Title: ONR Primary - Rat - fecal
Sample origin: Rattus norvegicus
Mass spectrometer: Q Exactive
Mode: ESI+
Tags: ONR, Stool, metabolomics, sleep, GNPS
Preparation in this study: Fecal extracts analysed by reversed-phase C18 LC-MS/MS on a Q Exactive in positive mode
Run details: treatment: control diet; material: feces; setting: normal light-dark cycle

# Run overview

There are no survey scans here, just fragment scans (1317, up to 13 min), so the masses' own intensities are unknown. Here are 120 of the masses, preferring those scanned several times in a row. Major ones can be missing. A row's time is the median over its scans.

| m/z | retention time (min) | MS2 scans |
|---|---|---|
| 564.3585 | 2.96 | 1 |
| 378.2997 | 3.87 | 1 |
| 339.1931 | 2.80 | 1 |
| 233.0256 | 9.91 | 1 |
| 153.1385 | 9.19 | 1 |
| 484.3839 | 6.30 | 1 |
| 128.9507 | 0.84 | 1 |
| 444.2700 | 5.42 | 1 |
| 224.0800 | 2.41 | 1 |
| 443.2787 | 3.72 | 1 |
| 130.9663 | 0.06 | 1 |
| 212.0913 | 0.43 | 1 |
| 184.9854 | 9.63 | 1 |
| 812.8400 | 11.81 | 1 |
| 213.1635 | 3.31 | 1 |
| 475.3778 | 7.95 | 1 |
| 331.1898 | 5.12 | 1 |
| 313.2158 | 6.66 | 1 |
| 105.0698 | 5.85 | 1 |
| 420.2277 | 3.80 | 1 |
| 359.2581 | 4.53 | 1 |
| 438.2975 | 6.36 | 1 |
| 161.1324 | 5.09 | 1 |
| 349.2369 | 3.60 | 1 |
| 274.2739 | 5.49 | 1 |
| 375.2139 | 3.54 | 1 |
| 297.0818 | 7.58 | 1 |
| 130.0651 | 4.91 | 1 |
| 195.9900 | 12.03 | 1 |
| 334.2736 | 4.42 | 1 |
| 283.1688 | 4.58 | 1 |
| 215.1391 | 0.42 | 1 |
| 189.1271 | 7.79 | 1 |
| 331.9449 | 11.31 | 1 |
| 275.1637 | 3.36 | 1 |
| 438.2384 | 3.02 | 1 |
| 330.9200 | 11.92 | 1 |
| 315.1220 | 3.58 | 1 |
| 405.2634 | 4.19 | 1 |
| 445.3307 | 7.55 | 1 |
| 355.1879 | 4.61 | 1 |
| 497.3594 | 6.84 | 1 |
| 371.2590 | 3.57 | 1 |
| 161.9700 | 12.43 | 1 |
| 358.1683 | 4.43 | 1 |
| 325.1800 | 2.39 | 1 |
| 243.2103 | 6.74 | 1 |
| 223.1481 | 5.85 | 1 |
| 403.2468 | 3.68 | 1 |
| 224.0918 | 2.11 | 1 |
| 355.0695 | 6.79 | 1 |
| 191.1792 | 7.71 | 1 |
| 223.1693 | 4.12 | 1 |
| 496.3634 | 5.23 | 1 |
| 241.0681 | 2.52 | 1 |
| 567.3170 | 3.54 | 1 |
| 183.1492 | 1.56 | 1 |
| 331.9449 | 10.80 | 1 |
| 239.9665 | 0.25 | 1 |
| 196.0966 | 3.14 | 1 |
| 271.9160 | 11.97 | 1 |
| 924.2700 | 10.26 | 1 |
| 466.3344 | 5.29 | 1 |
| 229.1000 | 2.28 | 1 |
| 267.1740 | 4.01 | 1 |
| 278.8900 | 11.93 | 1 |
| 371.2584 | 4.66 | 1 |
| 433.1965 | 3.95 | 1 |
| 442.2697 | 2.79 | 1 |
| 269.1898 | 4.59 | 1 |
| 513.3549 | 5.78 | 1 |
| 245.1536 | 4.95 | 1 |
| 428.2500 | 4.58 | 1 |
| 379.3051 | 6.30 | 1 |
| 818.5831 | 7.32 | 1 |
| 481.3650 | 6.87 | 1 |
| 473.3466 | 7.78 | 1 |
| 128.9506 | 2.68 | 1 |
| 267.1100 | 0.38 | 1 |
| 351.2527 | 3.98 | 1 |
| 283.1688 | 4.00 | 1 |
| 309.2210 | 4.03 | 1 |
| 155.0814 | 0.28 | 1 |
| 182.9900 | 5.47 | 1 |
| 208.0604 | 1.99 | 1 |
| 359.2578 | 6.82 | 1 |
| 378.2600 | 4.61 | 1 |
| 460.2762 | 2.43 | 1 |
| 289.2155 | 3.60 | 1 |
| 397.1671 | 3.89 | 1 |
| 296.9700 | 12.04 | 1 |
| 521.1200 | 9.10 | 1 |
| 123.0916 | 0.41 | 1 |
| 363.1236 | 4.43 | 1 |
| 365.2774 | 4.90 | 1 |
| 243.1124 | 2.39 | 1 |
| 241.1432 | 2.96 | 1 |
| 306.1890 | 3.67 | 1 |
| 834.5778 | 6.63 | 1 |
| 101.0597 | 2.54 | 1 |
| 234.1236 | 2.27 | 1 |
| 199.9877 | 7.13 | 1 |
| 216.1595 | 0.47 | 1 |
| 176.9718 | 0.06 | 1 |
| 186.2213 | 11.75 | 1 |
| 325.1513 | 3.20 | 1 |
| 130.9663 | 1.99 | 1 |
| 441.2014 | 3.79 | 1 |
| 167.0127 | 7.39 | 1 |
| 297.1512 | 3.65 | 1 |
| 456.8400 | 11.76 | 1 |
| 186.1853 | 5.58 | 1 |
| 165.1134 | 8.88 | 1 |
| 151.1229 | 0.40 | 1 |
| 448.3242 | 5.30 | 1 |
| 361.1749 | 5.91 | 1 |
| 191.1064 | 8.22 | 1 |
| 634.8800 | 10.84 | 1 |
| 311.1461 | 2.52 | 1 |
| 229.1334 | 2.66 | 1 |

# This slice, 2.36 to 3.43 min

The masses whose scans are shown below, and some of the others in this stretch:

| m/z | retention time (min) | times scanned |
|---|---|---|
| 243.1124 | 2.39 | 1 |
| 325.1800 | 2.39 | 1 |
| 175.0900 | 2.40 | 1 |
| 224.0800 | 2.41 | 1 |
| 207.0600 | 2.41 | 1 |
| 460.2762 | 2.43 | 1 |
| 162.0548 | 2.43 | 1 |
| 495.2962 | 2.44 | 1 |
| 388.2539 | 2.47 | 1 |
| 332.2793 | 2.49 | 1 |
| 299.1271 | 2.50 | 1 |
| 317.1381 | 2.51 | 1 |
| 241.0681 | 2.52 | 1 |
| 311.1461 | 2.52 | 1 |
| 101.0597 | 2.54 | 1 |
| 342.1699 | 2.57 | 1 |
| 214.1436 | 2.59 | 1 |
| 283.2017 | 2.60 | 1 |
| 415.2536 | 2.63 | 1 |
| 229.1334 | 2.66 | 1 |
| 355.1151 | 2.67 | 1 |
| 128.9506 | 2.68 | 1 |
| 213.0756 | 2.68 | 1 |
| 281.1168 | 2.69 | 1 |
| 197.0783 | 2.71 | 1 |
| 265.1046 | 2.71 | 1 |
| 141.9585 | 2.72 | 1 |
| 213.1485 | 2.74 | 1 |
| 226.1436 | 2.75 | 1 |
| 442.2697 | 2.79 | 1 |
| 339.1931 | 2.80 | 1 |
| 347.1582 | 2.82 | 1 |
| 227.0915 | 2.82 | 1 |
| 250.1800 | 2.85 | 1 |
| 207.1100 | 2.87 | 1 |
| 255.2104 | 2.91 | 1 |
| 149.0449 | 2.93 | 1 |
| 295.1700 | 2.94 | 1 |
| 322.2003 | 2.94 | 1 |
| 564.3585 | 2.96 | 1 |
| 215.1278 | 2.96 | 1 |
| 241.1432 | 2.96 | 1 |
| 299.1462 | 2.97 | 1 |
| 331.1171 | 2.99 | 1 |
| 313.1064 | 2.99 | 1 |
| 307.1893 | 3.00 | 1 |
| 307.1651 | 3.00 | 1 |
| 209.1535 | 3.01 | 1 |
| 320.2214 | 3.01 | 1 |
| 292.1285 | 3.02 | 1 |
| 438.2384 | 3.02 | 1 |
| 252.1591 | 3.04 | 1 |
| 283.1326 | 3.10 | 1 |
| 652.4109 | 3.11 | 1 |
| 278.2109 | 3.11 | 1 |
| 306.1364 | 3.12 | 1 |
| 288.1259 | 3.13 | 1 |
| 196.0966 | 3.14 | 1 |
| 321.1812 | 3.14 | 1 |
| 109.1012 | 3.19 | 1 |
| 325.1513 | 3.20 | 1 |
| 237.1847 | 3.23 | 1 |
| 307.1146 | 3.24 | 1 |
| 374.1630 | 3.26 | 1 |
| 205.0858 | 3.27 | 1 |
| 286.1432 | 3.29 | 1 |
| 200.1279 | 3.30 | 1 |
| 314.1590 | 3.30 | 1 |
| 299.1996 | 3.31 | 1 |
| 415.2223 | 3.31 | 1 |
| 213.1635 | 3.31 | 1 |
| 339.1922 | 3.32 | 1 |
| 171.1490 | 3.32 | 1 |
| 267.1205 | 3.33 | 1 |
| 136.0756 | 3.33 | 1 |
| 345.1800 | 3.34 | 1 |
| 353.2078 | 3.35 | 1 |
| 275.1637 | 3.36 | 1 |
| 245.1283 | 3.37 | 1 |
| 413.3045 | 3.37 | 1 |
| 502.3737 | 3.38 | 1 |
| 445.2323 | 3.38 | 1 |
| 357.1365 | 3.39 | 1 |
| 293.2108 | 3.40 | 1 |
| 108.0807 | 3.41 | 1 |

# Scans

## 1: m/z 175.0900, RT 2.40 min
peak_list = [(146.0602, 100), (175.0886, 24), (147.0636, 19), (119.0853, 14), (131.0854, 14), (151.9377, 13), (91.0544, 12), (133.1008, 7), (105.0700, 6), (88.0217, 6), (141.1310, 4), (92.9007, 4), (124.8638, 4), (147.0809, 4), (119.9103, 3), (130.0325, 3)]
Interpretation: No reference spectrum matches. No confident formula.

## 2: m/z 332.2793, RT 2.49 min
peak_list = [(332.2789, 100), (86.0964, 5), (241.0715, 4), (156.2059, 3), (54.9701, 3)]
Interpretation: C18H38NO4+; most likely C18H37NO4 as [M+H]+. No structure assigned.

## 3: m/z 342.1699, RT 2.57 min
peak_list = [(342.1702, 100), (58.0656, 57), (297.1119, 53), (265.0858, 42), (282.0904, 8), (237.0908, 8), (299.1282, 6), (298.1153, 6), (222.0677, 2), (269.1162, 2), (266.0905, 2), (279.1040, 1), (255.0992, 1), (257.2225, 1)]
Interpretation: The ion is C20H24NO4+. Likely class: Aporphines.
Peak formulas, by exact mass:
m/z 58.0656 C3H8N+
m/z 237.0908 C16H13O2+ (loss of C4H11NO2)
m/z 265.0858 C17H13O3+
m/z 297.1119 C18H17O4+ (loss of C2H7N)
m/z 299.1282 C18H19O4+ (loss of C2H5N)
m/z 342.1702 C20H24NO4+ precursor

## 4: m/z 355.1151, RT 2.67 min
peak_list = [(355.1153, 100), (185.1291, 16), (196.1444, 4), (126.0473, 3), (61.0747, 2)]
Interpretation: The ion is C18H20NaO6+. Another ion of the same compound would help confirm this.

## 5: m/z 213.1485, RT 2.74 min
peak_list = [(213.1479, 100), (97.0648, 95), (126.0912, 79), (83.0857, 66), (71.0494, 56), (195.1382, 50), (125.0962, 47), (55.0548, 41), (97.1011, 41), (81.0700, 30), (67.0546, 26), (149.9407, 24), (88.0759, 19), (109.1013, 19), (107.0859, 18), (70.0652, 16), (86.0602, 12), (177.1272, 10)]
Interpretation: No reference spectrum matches. No confident formula. Neutral losses: H2O to 195.1382, 2 H2O to 177.1272. Fragments with one fitting formula: 125.0962 C8H13O+, 109.1013 C8H13+, 107.0859 C8H11+, 97.1011 C7H13+, 97.0648 C6H9O+, 83.0857 C6H11+, 81.0700 C6H9+, 71.0494 C4H7O+, 67.0546 C5H7+, 55.0548 C4H7+.

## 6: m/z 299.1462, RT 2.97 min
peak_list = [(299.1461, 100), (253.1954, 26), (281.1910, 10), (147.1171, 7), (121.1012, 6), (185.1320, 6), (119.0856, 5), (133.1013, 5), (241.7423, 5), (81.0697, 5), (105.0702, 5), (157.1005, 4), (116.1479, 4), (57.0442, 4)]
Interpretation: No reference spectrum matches. No confident formula. Fragments with one fitting formula: 147.1171 C11H15+, 133.1013 C10H13+, 121.1012 C9H13+, 119.0856 C9H11+, 105.0702 C8H9+, 81.0697 C6H9+, 57.0442 C2H5N2+.

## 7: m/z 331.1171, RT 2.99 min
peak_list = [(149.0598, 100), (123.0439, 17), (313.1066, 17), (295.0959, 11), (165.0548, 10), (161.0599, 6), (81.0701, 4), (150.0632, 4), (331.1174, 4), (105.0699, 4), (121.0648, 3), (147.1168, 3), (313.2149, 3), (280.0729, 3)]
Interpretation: C18H19O6+; most likely C18H18O6 as [M+H]+. No structure assigned. Likely class: Furanoid lignans.
Possible structures for C18H18O6 [M+H]+ (probability):
3,4-bis[(3,4-dihydroxyphenyl)methyl]oxolan-2-one, O=C1OCC(Cc2ccc(O)c(O)c2)C1Cc1ccc(O)c(O)c1 (0.13)
O=C1OCC(Cc2cc(O)cc(O)c2)C1Cc1cc(O)cc(O)c1 (in silico) (0.06)
other (0.81)
Peak formulas, by exact mass:
m/z 81.0701 C6H9+
m/z 123.0439 C7H7O2+
m/z 149.0598 C9H9O2+ (loss of C9H10O4)
m/z 161.0599 C10H9O2+ (loss of C8H10O4)
m/z 165.0548 C9H9O3+ (loss of C9H10O3)
m/z 295.0959 C18H15O4+ (loss of 2 H2O)
m/z 313.1066 C18H17O5+ (loss of H2O)
m/z 331.1174 C18H19O6+ precursor

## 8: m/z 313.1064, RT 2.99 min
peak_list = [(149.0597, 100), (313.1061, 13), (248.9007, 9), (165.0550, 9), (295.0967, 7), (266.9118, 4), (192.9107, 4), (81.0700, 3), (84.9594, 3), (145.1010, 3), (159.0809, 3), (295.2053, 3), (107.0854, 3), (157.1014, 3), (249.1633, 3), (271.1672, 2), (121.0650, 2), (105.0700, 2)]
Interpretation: Comes out with scan 7, and together they fit one molecule, C18H18O6, as [M+H]+ there and [M+H-H2O]+ here. So this ion is probably C18H17O5+.
Peak formulas, by exact mass:
m/z 149.0597 C9H9O2+ (loss of C9H8O3)
m/z 165.0550 C9H9O3+ (loss of C9H8O2)
m/z 295.0967 C18H15O4+ (loss of H2O)
m/z 313.1061 C18H17O5+ precursor

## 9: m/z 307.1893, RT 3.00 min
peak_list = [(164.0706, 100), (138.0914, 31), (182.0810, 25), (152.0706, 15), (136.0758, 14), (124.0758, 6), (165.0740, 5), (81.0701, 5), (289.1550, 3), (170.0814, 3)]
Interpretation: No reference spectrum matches. Ranked ion formulas (unconfirmed): C13H28ClN4O2+ 0.09.

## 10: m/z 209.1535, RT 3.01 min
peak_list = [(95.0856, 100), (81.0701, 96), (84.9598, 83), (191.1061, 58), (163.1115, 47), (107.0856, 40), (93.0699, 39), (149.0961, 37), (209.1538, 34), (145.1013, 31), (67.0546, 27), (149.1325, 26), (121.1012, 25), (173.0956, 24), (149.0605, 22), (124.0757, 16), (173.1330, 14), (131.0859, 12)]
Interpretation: The ion is C13H21O2+.
Peak formulas, by exact mass:
m/z 67.0546 C5H7+ (loss of C8H14O2)
m/z 81.0701 C6H9+ (loss of C7H12O2)
m/z 93.0699 C7H9+ (loss of C6H12O2)
m/z 95.0856 C7H11+ (loss of C6H10O2)
m/z 107.0856 C8H11+ (loss of C5H10O2)
m/z 121.1012 C9H13+ (loss of C4H8O2)
m/z 131.0859 C10H11+
m/z 145.1013 C11H13+
m/z 149.0961 C10H13O+ (loss of C3H8O)
m/z 149.1325 C11H17+ (loss of C2H4O2)
m/z 163.1115 C11H15O+ (loss of C2H6O)
m/z 173.1330 C13H17+ (loss of 2 H2O)
m/z 209.1538 C13H21O2+ precursor

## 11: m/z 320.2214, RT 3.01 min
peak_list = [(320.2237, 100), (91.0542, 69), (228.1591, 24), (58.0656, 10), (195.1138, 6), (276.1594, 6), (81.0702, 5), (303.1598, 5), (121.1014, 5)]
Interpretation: The ion is C19H30NO3+.
Peak formulas, by exact mass:
m/z 58.0656 C3H8N+
m/z 81.0702 C6H9+
m/z 91.0542 C7H7+
m/z 121.1014 C9H13+ (loss of C10H17NO3)
m/z 228.1591 C12H22NO3+ (loss of C7H8)
m/z 276.1594 C16H22NO3+ (loss of C3H8)
m/z 320.2237 C19H30NO3+ precursor

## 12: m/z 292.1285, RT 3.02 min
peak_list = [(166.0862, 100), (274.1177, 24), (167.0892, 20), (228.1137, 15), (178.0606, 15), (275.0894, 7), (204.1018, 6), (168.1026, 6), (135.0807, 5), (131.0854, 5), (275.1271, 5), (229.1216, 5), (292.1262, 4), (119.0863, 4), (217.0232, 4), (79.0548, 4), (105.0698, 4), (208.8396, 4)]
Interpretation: C14H18N3O4+; most likely C14H17N3O4 as [M+H]+. No structure assigned.
Peak formulas, by exact mass:
m/z 119.0863 C9H11+ (loss of C5H7N3O4)
m/z 131.0854 C10H11+ (loss of C4H7N3O4)
m/z 135.0807 C9H11O+ (loss of C5H7N3O3)
m/z 166.0862 C9H12NO2+ (loss of C5H6N2O2)
m/z 168.1026 C9H14NO2+ (loss of C5H4N2O2)
m/z 178.0606 C8H8N3O2+ (loss of C6H10O2)
m/z 204.1018 C12H14NO2+ (loss of C2H4N2O2)
m/z 228.1137 C13H14N3O+ (loss of CH2O2 + H2O)
m/z 274.1177 C14H16N3O3+ (loss of H2O)
m/z 292.1262 C14H18N3O4+ precursor

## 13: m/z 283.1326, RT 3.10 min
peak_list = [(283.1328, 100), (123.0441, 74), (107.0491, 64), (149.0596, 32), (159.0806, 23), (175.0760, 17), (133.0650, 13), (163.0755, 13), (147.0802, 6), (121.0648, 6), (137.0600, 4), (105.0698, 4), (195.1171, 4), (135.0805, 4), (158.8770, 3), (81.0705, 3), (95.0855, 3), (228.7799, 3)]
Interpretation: The ion is C18H19O3+.
Peak formulas, by exact mass:
m/z 81.0705 C6H9+
m/z 95.0855 C7H11+ (loss of C11H8O3)
m/z 105.0698 C8H9+ (loss of C10H10O3)
m/z 107.0491 C7H7O+ (loss of C11H12O2)
m/z 121.0648 C8H9O+ (loss of C10H10O2)
m/z 123.0441 C7H7O2+ (loss of C11H12O)
m/z 133.0650 C9H9O+ (loss of C9H10O2)
m/z 135.0805 C9H11O+ (loss of C9H8O2)
m/z 137.0600 C8H9O2+ (loss of C10H10O)
m/z 147.0802 C10H11O+ (loss of C8H8O2)
m/z 149.0596 C9H9O2+ (loss of C9H10O)
m/z 159.0806 C11H11O+ (loss of C7H8O2)
m/z 163.0755 C10H11O2+ (loss of C8H8O)
m/z 175.0760 C11H11O2+ (loss of C7H8O)
m/z 195.1171 C15H15+ (loss of C3H4O3)
m/z 283.1328 C18H19O3+ precursor

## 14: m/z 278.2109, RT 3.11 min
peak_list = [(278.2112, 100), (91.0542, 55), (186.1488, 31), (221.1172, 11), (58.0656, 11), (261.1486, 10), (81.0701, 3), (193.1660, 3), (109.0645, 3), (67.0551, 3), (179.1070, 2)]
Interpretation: C17H28NO2+; most likely C17H28NO2 as [M]+. No structure assigned. Likely class: Benzene and substituted derivatives.
Possible structures for C17H28NO2 [M]+ (probability):
C[N+](C)(CCCCCCCC(=O)O)Cc1ccccc1 (in silico) (0.20)
other (0.80)
Peak formulas, by exact mass:
m/z 58.0656 C3H8N+
m/z 67.0551 C5H7+
m/z 81.0701 C6H9+ (loss of C11H19NO2)
m/z 91.0542 C7H7+ (loss of C10H21NO2)
m/z 109.0645 C7H9O+ (loss of C10H19NO)
m/z 179.1070 C11H15O2+ (loss of C6H13N)
m/z 186.1488 C10H20NO2+ (loss of C7H8)
m/z 278.2112 C17H28NO2+ precursor

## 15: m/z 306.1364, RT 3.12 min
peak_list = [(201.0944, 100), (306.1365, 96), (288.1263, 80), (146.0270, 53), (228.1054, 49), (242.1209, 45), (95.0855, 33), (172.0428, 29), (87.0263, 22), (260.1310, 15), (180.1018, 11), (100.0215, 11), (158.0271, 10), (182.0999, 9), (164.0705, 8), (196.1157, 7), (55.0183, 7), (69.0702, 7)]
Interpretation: C13H24NO5S+; most likely C13H23NO5S as [M+H]+. No structure assigned. Likely class: Carboxylic acids and derivatives.
Peak formulas, by exact mass:
m/z 55.0183 C3H3O+
m/z 69.0702 C5H9+
m/z 87.0263 C4H7S+
m/z 95.0855 C7H11+
m/z 100.0215 C4H6NS+
m/z 146.0270 C5H8NO2S+ (loss of C8H16O3)
m/z 158.0271 C6H8NO2S+ (loss of C7H16O3)
m/z 164.0705 C9H10NO2+
m/z 172.0428 C7H10NO2S+ (loss of C6H14O3)
m/z 180.1018 C10H14NO2+
m/z 182.0999 C10H16NS+ (loss of C3H8O5)
m/z 196.1157 C11H18NS+ (loss of C2H6O5)
m/z 201.0944 C10H17O2S+ (loss of C3H7NO3)
m/z 228.1054 C11H18NO2S+ (loss of C2H6O3)
m/z 242.1209 C12H20NO2S+ (loss of CH2O2 + H2O)
m/z 260.1310 C12H22NO3S+ (loss of CH2O2)
m/z 288.1263 C13H22NO4S+ (loss of H2O)
m/z 306.1365 C13H24NO5S+ precursor

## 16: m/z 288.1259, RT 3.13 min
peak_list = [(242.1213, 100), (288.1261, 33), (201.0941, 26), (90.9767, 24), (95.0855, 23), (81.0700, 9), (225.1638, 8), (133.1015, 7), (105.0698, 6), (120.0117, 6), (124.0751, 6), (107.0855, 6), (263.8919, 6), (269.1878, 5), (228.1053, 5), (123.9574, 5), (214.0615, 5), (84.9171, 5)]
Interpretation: Comes out with scan 15, and the two masses fit one molecule, C13H23NO5S, as [M+H]+ there and [M+H-H2O]+ here. That would make the ion C13H22NO4S+.
Peak formulas, by exact mass:
m/z 81.0700 C6H9+
m/z 95.0855 C7H11+ (loss of C6H11NO4S)
m/z 105.0698 C8H9+ (loss of C5H13NO4S)
m/z 107.0855 C8H11+ (loss of C5H11NO4S)
m/z 120.0117 C3H6NO2S+ (loss of C10H16O2)
m/z 124.0751 C7H10NO+ (loss of C6H12O3S)
m/z 133.1015 C10H13+ (loss of C3H9NO4S)
m/z 201.0941 C10H17O2S+ (loss of C3H5NO2)
m/z 228.1053 C11H18NO2S+ (loss of C2H4O2)
m/z 242.1213 C12H20NO2S+ (loss of CH2O2)
m/z 288.1261 C13H22NO4S+ precursor

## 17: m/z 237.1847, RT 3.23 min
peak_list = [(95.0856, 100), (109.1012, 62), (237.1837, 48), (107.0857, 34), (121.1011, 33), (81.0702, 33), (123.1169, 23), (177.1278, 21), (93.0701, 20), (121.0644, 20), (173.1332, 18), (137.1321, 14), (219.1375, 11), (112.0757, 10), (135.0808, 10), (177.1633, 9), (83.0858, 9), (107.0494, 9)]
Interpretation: The ion is C15H25O2+.
Possible structures (probability):
farnesoic acid, CC(C)=CCCC(C)=CCCC(C)=CC(=O)O as [M+H]+ (0.07)
CC(=CC(=O)O)CCC1C(C)(C)CCCC1(C)O as [M+H-H2O]+ (0.03)
other (0.90)
Peak formulas, by exact mass:
m/z 81.0702 C6H9+ (loss of C9H16O2)
m/z 83.0858 C6H11+ (loss of C9H14O2)
m/z 93.0701 C7H9+ (loss of C8H16O2)
m/z 95.0856 C7H11+ (loss of C8H14O2)
m/z 107.0494 C7H7O+ (loss of C8H18O)
m/z 107.0857 C8H11+ (loss of C7H14O2)
m/z 109.1012 C8H13+ (loss of C7H12O2)
m/z 121.0644 C8H9O+ (loss of C7H16O)
m/z 121.1011 C9H13+ (loss of C6H12O2)
m/z 123.1169 C9H15+ (loss of C6H10O2)
m/z 135.0808 C9H11O+ (loss of C6H14O)
m/z 137.1321 C10H17+ (loss of C5H8O2)
m/z 173.1332 C13H17+
m/z 177.1278 C12H17O+ (loss of C3H8O)
m/z 177.1633 C13H21+ (loss of C2H4O2)
m/z 237.1837 C15H25O2+ precursor

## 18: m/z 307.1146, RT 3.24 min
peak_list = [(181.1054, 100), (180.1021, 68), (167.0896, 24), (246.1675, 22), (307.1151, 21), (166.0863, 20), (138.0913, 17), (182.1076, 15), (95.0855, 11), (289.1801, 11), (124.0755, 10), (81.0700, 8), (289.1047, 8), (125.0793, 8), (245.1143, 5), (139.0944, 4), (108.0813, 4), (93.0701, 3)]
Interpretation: C14H20NaO6+; most likely C14H20O6 as [M+Na]+. No structure assigned.

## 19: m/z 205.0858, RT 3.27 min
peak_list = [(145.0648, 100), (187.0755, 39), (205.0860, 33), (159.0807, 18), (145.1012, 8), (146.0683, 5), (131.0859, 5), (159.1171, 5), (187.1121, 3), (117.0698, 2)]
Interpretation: The ion is C12H13O3+.
Peak formulas, by exact mass:
m/z 131.0859 C10H11+ (loss of C2H2O3)
m/z 145.0648 C10H9O+ (loss of C2H4O2)
m/z 159.0807 C11H11O+ (loss of CH2O2)
m/z 187.0755 C12H11O2+ (loss of H2O)
m/z 205.0860 C12H13O3+ precursor

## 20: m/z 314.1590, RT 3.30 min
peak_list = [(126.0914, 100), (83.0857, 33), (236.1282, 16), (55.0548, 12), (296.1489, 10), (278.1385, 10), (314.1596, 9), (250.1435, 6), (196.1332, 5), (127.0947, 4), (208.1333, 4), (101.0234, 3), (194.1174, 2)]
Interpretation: The ion is C15H24NO6+. Likely class: Carboxylic acids and derivatives.
Peak formulas, by exact mass:
m/z 55.0548 C4H7+
m/z 83.0857 C6H11+
m/z 126.0914 C7H12NO+ (loss of C8H12O5)
m/z 196.1332 C11H18NO2+ (loss of C4H6O4)
m/z 236.1282 C13H18NO3+ (loss of C2H6O3)
m/z 250.1435 C14H20NO3+ (loss of CH2O2 + H2O)
m/z 278.1385 C15H20NO4+ (loss of 2 H2O)
m/z 296.1489 C15H22NO5+ (loss of H2O)
m/z 314.1596 C15H24NO6+ precursor

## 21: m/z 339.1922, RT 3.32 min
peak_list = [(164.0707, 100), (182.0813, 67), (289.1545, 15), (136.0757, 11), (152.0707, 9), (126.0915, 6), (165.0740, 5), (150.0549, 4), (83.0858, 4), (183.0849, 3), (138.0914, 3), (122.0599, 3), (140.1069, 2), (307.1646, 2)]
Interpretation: The ion is C20H28NaO3+. Another ion of the same compound would help confirm this. Much of the strong signal is not assigned to this ion.

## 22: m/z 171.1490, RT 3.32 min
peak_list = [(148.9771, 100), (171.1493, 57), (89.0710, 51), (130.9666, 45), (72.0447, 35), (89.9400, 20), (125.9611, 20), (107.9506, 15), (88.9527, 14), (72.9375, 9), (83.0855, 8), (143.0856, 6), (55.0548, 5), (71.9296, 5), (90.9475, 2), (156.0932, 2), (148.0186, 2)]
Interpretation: Best ion formula, uncertain: C9H19N2O+. Much of the strong signal is not assigned to this ion.

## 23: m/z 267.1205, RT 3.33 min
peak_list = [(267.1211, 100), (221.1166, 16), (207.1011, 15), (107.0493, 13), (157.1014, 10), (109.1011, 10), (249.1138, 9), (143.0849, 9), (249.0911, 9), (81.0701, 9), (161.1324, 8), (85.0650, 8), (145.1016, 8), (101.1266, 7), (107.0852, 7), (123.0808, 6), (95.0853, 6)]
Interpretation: Best ion formula, uncertain: C12H20NaO5+. This spectrum alone may not be enough to confirm it.
Peak formulas, by exact mass:
m/z 81.0701 C6H9+ (loss of C6H11NaO5)
m/z 85.0650 C5H9O+ (loss of C7H11NaO4)
m/z 95.0853 C7H11+ (loss of C5H9NaO5)
m/z 107.0493 C7H7O+
m/z 107.0852 C8H11+ (loss of C4H9NaO5)
m/z 109.1011 C8H13+ (loss of C4H7NaO5)
m/z 123.0808 C8H11O+ (loss of C4H9NaO4)
m/z 143.0849 C11H11+
m/z 145.1016 C11H13+
m/z 207.1011 C12H15O3+
m/z 267.1211 C12H20NaO5+ precursor

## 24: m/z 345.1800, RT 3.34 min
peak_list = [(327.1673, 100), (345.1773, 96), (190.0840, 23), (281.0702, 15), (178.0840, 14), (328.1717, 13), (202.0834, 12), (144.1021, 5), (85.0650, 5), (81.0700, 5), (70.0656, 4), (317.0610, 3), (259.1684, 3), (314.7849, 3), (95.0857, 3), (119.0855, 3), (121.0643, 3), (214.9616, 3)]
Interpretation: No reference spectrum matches. No confident formula. Fragments with one fitting formula: 144.1021 C7H14NO2+, 85.0650 C5H9O+.

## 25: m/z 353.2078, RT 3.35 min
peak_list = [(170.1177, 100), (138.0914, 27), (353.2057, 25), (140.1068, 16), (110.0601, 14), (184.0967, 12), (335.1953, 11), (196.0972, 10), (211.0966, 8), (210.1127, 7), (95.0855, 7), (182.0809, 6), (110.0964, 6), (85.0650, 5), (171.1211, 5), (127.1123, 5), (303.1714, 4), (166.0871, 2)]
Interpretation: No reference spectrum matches. Ranked ion formulas (unconfirmed): C18H29N2O5+ 0.73. The first would be C18H28N2O5 as [M+H]+. If C18H29N2O5+: assigned ions: 211.0966 C11H15O4+, 210.1127 C11H16NO3+, 196.0972 C10H14NO3+, 184.0967 C9H14NO3+, 182.0809 C9H12NO3+, 170.1177 C9H16NO2+, 140.1068 C8H14NO+, 138.0914 C8H12NO+, 127.1123 C8H15O+, 110.0964 C7H12N+, 110.0601 C6H8NO+, 95.0855 C7H11+, 85.0650 C5H9O+.

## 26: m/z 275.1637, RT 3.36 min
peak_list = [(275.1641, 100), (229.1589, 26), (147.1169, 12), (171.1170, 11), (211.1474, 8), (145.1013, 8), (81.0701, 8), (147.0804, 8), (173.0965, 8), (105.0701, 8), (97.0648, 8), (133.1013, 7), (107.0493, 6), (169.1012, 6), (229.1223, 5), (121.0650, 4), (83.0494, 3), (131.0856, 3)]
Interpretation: [M+H]+ of C17H22O3; a weak lead is CC12CCCC3(OC1=O)C2CC=C1CC(=O)CCC13C or something close to it.
Possible structures for C17H22O3 [M+H]+ (probability):
CC12CCCC3(OC1=O)C2CC=C1CC(=O)CCC13C (0.15)
CC1(C(=O)O)CCCC2(C)C3=CC(=O)CCC3=CCC12 (0.07)
CC12CCC(=O)C=C1CCC1C2=CCCC1(C)C(=O)O (0.06)
CC1C(=O)CCC2(C)C1=CCC1(C(=O)O)CCCC=C21 (0.05)
other (0.67)
Peak formulas, by exact mass:
m/z 81.0701 C6H9+ (loss of C11H14O3)
m/z 83.0494 C5H7O+ (loss of C12H16O2)
m/z 97.0648 C6H9O+ (loss of C11H14O2)
m/z 105.0701 C8H9+ (loss of C9H14O3)
m/z 107.0493 C7H7O+ (loss of C10H16O2)
m/z 121.0650 C8H9O+ (loss of C9H14O2)
m/z 131.0856 C10H11+ (loss of C7H12O3)
m/z 133.1013 C10H13+ (loss of C7H10O3)
m/z 145.1013 C11H13+ (loss of C6H10O3)
m/z 147.0804 C10H11O+ (loss of C7H12O2)
m/z 147.1169 C11H15+ (loss of C6H8O3)
m/z 169.1012 C13H13+ (loss of C4H10O3)
m/z 171.1170 C13H15+ (loss of C4H8O3)
m/z 173.0965 C12H13O+ (loss of C5H10O2)
m/z 211.1474 C16H19+ (loss of CH2O2 + H2O)
m/z 229.1223 C15H17O2+ (loss of C2H6O)
m/z 229.1589 C16H21O+ (loss of CH2O2)
m/z 275.1641 C17H23O3+ precursor

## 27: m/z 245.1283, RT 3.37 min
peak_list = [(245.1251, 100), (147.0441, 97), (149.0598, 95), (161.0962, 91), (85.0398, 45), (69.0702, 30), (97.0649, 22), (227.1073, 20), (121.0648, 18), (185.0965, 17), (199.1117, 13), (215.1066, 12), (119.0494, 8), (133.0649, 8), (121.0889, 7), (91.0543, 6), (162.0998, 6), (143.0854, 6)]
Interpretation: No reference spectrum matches. Ranked ion formulas (unconfirmed): C14H17N2O2+ 0.72. If C14H17N2O2+: fragment formulas: 185.0965 C13H13O+, 161.0962 C11H13O+, 149.0598 C9H9O2+, 147.0441 C9H7O2+, 143.0854 C11H11+, 133.0649 C9H9O+, 121.0648 C8H9O+, 119.0494 C8H7O+, 97.0649 C6H9O+, 91.0543 C7H7+, 85.0398 C3H5N2O+, 69.0702 C5H9+.

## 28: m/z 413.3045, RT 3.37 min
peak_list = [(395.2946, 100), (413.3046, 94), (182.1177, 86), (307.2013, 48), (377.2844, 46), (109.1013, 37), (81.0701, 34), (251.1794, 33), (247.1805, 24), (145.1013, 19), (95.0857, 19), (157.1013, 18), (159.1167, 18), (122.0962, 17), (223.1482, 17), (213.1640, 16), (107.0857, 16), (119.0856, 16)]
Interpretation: C27H41O3+; most likely C27H44O5 as [M+H-2H2O]+. No structure assigned. Likely class: Steroids and steroid derivatives.
Peak formulas, by exact mass:
m/z 81.0701 C6H9+
m/z 95.0857 C7H11+
m/z 107.0857 C8H11+
m/z 109.1013 C8H13+
m/z 119.0856 C9H11+
m/z 145.1013 C11H13+
m/z 157.1013 C12H13+
m/z 159.1167 C12H15+
m/z 213.1640 C16H21+
m/z 223.1482 C17H19+ (loss of C10H22O3)
m/z 251.1794 C19H23+ (loss of C8H18O3)
m/z 377.2844 C27H37O+ (loss of 2 H2O)
m/z 395.2946 C27H39O2+ (loss of H2O)
m/z 413.3046 C27H41O3+ precursor

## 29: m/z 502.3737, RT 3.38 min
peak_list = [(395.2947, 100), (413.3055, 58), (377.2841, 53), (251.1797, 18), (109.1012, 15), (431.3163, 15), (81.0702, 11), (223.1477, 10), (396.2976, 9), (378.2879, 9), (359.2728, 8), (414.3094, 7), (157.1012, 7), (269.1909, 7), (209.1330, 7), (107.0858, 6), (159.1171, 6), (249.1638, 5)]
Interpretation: C27H52NO7+; most likely C27H48O7 as [M+NH4]+. No structure assigned. Much of the strong signal is not assigned to this ion.

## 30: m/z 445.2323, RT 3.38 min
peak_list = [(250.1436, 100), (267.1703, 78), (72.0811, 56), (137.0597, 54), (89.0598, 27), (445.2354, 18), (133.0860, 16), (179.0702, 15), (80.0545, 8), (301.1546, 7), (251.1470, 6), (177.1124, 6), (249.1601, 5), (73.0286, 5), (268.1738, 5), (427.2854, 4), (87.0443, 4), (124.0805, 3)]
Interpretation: [M+H]+ of C24H32N2O6; a weak lead is JBIR-94, COc1cc(CCC(=O)NCCCCNC(=O)CCc2ccc(O)c(OC)c2)ccc1O or something close to it.
Possible structures for C24H32N2O6 [M+H]+ (probability):
JBIR-94, COc1cc(CCC(=O)NCCCCNC(=O)CCc2ccc(O)c(OC)c2)ccc1O (0.41)
COc1ccc(CCC(=O)NCCCCNC(=O)CCc2ccc(OC)c(O)c2)cc1O (in silico) (0.03)
other (0.56)
Peak formulas, by exact mass:
m/z 72.0811 C4H10N+
m/z 73.0286 C3H5O2+
m/z 137.0597 C8H9O2+
m/z 179.0702 C10H11O3+
m/z 249.1601 C14H21N2O2+ (loss of C10H12O4)
m/z 250.1436 C14H20NO3+ (loss of C10H13NO3)
m/z 267.1703 C14H23N2O3+ (loss of C10H10O3)
m/z 301.1546 C17H21N2O3+ (loss of C7H12O3)
m/z 445.2354 C24H33N2O6+ precursor

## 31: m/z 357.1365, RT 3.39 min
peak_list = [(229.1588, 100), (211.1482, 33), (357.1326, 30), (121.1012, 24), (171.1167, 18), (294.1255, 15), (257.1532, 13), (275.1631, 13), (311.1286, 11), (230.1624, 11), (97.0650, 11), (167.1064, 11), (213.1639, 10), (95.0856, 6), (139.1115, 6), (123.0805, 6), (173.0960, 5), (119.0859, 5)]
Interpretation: C17H25O6S+; most likely C17H24O6S as [M+H]+. No structure assigned.
Peak formulas, by exact mass:
m/z 95.0856 C7H11+
m/z 97.0650 C6H9O+
m/z 119.0859 C9H11+
m/z 121.1012 C9H13+
m/z 123.0805 C8H11O+
m/z 139.1115 C9H15O+
m/z 167.1064 C10H15O2+ (loss of C7H10O4S)
m/z 171.1167 C13H15+ (loss of C4H10O6S)
m/z 173.0960 C12H13O+ (loss of C5H12O5S)
m/z 211.1482 C16H19+
m/z 213.1639 C16H21+ (loss of CH4O6S)
m/z 229.1588 C16H21O+ (loss of CH4O5S)
m/z 257.1532 C17H21O2+
m/z 357.1326 C17H25O6S+ precursor

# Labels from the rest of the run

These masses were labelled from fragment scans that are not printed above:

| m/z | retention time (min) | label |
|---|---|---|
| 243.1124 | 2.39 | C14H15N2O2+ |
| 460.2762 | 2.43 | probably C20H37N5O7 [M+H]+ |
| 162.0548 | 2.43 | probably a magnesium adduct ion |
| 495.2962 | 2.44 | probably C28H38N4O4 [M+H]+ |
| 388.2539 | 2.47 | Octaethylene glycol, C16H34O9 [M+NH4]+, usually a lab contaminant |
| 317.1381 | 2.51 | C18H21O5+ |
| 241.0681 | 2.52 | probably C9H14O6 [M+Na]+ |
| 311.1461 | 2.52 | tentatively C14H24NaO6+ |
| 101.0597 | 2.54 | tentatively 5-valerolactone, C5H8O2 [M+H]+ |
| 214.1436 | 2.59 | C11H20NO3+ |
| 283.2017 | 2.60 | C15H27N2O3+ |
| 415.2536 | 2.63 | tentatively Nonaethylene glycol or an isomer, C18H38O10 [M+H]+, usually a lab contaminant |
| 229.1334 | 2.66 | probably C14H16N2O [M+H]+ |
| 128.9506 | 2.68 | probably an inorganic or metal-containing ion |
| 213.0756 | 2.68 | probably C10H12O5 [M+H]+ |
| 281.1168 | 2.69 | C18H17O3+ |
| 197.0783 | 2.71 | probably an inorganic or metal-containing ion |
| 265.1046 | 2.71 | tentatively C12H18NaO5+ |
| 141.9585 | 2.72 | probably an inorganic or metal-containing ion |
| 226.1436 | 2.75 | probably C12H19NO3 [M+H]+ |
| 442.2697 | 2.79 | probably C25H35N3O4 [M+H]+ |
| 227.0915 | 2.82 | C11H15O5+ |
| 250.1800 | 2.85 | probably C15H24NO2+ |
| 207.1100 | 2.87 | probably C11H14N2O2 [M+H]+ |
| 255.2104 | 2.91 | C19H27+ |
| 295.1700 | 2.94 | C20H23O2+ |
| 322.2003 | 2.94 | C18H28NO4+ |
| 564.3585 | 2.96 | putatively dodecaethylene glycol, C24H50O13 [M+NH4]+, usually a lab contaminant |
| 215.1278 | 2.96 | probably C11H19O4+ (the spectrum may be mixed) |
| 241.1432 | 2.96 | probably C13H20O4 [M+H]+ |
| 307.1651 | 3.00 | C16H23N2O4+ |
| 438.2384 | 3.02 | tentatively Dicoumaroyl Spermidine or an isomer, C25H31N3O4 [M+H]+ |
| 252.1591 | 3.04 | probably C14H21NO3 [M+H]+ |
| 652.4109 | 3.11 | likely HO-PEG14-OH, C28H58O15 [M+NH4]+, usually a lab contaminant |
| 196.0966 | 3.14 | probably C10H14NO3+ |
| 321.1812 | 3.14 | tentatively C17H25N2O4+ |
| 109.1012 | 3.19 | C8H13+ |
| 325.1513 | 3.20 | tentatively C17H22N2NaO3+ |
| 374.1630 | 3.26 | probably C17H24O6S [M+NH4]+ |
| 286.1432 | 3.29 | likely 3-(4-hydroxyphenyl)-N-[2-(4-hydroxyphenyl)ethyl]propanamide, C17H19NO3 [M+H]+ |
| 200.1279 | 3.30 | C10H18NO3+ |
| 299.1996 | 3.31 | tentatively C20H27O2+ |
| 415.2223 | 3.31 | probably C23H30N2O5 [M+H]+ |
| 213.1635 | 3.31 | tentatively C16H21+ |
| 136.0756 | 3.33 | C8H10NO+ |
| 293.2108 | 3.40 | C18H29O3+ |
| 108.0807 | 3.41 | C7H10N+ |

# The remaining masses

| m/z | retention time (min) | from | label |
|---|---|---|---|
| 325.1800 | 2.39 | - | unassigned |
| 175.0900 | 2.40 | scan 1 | unassigned |
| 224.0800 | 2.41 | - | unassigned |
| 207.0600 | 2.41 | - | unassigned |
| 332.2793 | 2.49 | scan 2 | probably C18H37NO4 [M+H]+ |
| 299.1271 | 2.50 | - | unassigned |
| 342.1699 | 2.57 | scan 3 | C20H24NO4+ |
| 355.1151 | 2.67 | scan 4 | probably C18H20NaO6+ |
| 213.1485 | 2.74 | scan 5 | unassigned |
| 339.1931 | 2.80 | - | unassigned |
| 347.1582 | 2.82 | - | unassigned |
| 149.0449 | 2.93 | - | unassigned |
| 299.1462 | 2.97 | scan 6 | unassigned |
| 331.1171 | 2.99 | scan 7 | probably C18H18O6 [M+H]+ |
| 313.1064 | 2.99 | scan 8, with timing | probably [M+H-H2O]+ of the molecule that gives 331.1171 (C18H18O6) |
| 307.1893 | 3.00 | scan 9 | unassigned |
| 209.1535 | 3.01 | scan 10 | C13H21O2+ |
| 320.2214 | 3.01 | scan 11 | C19H30NO3+ |
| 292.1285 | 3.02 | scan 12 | probably C14H17N3O4 [M+H]+ |
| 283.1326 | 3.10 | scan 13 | C18H19O3+ |
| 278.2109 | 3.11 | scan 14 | probably C17H28NO2 [M]+ |
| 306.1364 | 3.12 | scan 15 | probably C13H23NO5S [M+H]+ |
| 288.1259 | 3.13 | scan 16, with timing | probably [M+H-H2O]+ of the molecule that gives 306.1364 (C13H23NO5S) |
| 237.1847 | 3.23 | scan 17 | C15H25O2+ |
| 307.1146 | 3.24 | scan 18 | probably C14H20O6 [M+Na]+ |
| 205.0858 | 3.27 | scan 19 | C12H13O3+ |
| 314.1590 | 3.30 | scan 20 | C15H24NO6+ |
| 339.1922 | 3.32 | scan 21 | probably C20H28NaO3+ (the spectrum may be mixed) |
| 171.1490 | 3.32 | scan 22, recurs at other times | tentatively C9H19N2O+ (the spectrum may be mixed) (perhaps background, or a peak's tail) |
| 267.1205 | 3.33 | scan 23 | tentatively C12H20NaO5+ |
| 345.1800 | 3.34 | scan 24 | unassigned |
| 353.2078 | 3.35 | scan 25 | unassigned |
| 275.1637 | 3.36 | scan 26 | tentatively CC12CCCC3(OC1=O)C2CC=C1CC(=O)CCC13C or an isomer, C17H22O3 [M+H]+ |
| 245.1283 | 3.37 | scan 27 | unassigned |
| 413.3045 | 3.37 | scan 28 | probably C27H44O5 [M+H-2H2O]+ |
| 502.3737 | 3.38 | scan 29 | probably C27H48O7 [M+NH4]+ (the spectrum may be mixed) |
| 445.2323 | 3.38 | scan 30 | tentatively JBIR-94 or an isomer, C24H32N2O6 [M+H]+ |
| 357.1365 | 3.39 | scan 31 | probably C17H24O6S [M+H]+ |

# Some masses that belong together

- At 2.99 min, 2 masses probably come from one molecule, C18H18O6: 331.1171 [M+H]+ and 313.1064 [M+H-H2O]+.
- At 3.12 min, 2 masses probably come from one molecule, C13H23NO5S: 306.1364 [M+H]+ and 288.1259 [M+H-H2O]+.